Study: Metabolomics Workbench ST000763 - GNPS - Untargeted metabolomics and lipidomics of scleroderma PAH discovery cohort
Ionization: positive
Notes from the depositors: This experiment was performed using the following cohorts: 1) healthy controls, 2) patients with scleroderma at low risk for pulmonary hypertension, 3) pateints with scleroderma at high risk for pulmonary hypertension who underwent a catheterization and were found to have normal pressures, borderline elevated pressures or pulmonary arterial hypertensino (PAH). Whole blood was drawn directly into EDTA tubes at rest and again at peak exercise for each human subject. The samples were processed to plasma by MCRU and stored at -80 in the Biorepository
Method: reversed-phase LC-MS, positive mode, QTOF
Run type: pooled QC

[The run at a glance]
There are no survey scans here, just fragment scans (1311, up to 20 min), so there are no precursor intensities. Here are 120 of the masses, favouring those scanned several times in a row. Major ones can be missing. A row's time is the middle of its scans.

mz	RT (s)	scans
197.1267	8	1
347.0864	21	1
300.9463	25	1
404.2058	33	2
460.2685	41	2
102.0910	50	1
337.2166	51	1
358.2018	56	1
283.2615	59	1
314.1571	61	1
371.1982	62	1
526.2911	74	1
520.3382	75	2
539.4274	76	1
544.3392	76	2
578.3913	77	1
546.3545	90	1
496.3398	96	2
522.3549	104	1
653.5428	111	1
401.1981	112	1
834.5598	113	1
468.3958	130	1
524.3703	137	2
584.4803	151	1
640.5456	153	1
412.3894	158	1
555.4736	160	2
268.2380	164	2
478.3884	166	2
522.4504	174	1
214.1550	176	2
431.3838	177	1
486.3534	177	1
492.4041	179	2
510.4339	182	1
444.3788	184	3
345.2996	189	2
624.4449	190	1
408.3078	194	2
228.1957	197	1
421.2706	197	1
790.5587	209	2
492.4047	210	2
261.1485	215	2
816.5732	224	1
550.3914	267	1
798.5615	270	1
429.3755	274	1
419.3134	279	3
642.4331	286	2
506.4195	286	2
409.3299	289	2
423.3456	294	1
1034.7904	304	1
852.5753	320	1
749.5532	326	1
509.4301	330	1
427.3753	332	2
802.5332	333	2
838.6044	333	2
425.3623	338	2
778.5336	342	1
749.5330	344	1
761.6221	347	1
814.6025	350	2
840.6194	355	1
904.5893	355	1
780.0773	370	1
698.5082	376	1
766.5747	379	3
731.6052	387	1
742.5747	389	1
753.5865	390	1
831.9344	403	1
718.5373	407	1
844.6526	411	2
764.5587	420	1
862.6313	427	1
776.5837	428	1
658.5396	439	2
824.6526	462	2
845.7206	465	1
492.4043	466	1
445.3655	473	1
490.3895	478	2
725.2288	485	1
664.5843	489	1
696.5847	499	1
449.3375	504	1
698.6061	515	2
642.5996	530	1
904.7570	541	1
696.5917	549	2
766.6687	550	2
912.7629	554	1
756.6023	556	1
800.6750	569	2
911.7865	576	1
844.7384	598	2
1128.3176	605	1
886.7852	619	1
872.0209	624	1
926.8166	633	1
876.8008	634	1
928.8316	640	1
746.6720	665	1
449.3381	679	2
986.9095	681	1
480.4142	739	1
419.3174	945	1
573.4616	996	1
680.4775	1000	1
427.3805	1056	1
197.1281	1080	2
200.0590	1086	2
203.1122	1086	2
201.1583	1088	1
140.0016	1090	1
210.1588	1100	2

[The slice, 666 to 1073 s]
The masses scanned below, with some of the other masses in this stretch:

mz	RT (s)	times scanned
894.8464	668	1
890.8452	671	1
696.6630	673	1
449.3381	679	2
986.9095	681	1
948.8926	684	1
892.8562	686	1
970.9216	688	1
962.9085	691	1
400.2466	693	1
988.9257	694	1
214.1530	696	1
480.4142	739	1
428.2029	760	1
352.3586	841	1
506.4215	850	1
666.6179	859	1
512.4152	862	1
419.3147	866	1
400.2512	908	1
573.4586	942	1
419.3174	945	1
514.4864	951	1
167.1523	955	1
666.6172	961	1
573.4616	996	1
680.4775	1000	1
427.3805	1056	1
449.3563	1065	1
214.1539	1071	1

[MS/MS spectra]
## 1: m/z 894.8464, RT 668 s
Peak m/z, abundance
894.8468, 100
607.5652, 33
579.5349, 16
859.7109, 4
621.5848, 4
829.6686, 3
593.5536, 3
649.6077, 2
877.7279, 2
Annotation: triacylglycerol; TG 53:0; C56H108O6; [M+NH4]+.
Assigned peaks: 894.8468 = C56H112NO6+ precursor; 621.5848 = C40H77O4+; 607.5652 = C39H75O4+; 593.5536 = C38H73O4+; 579.5349 = C37H71O4+

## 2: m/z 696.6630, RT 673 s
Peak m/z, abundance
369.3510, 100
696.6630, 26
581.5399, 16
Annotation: cholesteryl ester; CE 20:1; C47H82O2; [M+NH4]+.
Assigned peaks: 696.6630 = C47H86NO2+ precursor; 369.3510 = C27H45+

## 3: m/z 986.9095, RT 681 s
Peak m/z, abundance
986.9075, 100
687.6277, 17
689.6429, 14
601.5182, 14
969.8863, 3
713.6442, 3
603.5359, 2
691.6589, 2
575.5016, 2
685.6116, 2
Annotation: Lipid: TG 60:3 (C63H116O6, [M+NH4]+).
Assigned peaks: 986.9075 = C63H120NO6+ precursor; 969.8863 = C63H117O6+; 713.6442 = C47H85O4+; 691.6589 = C45H87O4+; 689.6429 = C45H85O4+; 687.6277 = C45H83O4+; 685.6116 = C45H81O4+; 603.5359 = C39H71O4+; 601.5182 = C39H69O4+; 575.5016 = C37H67O4+

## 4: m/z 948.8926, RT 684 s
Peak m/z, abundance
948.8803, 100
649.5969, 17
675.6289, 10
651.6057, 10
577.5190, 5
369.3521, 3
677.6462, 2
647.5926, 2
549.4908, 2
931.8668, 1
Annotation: triacylglycerol; TG 57:1; C60H114O6; [M+NH4]+.
Assigned peaks: 931.8668 = C60H115O6+; 677.6462 = C44H85O4+; 675.6289 = C44H83O4+; 577.5190 = C37H69O4+; 549.4908 = C35H65O4+; 369.3521 = C27H45+

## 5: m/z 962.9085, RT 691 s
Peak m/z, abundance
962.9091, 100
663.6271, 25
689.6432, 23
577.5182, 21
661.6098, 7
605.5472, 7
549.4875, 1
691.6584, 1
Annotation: Lipid: TG 58:1 (C61H116O6, [M+NH4]+).
Assigned peaks: 962.9091 = C61H120NO6+ precursor; 691.6584 = C45H87O4+; 689.6432 = C45H85O4+; 663.6271 = C43H83O4+; 577.5182 = C37H69O4+; 549.4875 = C35H65O4+

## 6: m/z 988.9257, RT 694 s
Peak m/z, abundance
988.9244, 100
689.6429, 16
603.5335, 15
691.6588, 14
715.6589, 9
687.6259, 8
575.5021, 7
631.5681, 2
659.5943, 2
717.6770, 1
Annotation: Lipid: TG 60:2 (C63H118O6, [M+NH4]+). Only the total of carbons and double bonds is known.
Assigned peaks: 988.9244 = C63H122NO6+ precursor; 717.6770 = C47H89O4+; 715.6589 = C47H87O4+; 691.6588 = C45H87O4+; 689.6429 = C45H85O4+; 687.6259 = C45H83O4+; 659.5943 = C43H79O4+; 631.5681 = C41H75O4+; 603.5335 = C39H71O4+; 575.5021 = C37H67O4+

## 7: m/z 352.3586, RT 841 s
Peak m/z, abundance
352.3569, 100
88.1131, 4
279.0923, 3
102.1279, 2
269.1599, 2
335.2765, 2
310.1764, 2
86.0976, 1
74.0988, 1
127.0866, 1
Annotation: Low-mass fragments fit 102.1279 C6H16N+, 88.1131 C5H14N+, 86.0976 C5H12N+. Possible markers: 86.0976 (leucine or isoleucine immonium). No confident formula. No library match.

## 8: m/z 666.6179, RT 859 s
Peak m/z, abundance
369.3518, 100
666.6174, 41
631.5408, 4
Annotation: [M+NH4]+ of CE 18:2, C45H76O2 (rule-based lipid annotation). The chain is known only by its carbons and double bonds.
Assigned peaks: 666.6174 = C45H80NO2+ precursor; 369.3518 = C27H45+

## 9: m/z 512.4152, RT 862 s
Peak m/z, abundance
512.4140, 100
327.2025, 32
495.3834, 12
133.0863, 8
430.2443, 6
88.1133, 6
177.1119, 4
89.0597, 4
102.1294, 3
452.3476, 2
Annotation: Best ion formula, uncertain: C26H58NO8+. The call may need more than this one scan.
Possible structures for C26H54O8 [M+NH4]+ (probability): Dodecylheptaglycol, CCCCCCCCCCCCOCCOCCOCCOCCOCCOCCOCCO, p=0.39; other, p=0.61
Assigned peaks: 512.4140 = C26H58NO8+ precursor; 327.2025 = C14H31O8+; 177.1119 = C8H17O4+; 133.0863 = C6H13O3+; 89.0597 = C4H9O2+

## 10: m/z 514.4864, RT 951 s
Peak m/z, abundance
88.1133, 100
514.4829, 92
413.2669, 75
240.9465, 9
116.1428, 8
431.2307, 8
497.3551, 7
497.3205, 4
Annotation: Low-mass fragments fit 116.1428 C7H18N+, 88.1133 C5H14N+. No confident formula. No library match.

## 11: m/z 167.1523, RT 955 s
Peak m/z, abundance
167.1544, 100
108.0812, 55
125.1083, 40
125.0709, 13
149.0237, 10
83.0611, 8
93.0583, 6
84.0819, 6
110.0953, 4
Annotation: Composition C10H19N2+; not identified further.
Assigned peaks: 167.1544 = C10H19N2+ precursor; 125.1083 = C7H13N2+; 108.0812 = C7H10N+; 93.0583 = C6H7N+•; 84.0819 = C5H10N+; 83.0611 = C4H7N2+

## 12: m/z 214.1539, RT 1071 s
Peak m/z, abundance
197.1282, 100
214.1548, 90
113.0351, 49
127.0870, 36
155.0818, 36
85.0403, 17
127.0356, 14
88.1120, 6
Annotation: Best ion formula, uncertain: C10H20N3O2+.
Assigned peaks: 214.1548 = C10H20N3O2+ precursor; 197.1282 = C10H17N2O2+; 155.0818 = C7H11N2O2+; 127.0870 = C6H11N2O+; 113.0351 = C4H5N2O2+; 88.1120 = C5H14N+; 85.0403 = C3H5N2O+

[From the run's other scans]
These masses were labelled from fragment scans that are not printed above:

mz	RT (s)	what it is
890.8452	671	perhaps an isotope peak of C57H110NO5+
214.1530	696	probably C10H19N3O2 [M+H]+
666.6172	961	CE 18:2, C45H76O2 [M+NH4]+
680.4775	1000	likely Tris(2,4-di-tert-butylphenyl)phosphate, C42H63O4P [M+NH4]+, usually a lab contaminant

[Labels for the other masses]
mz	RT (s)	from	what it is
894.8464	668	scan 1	TG 53:0, C56H108O6 [M+NH4]+
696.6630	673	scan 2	CE 20:1, C47H82O2 [M+NH4]+
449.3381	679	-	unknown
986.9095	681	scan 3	TG 60:3, C63H116O6 [M+NH4]+
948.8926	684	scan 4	TG 57:1, C60H114O6 [M+NH4]+
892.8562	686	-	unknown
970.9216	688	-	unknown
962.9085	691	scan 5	TG 58:1, C61H116O6 [M+NH4]+
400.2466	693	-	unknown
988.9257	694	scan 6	TG 60:2, C63H118O6 [M+NH4]+
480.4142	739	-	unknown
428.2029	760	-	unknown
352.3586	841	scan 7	unknown
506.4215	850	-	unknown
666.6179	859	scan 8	CE 18:2, C45H76O2 [M+NH4]+
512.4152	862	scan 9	tentatively C26H58NO8+
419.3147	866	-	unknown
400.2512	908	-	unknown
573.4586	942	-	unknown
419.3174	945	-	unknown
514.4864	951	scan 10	unknown
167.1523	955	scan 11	C10H19N2+
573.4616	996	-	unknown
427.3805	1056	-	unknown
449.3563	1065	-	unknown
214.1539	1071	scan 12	tentatively C10H20N3O2+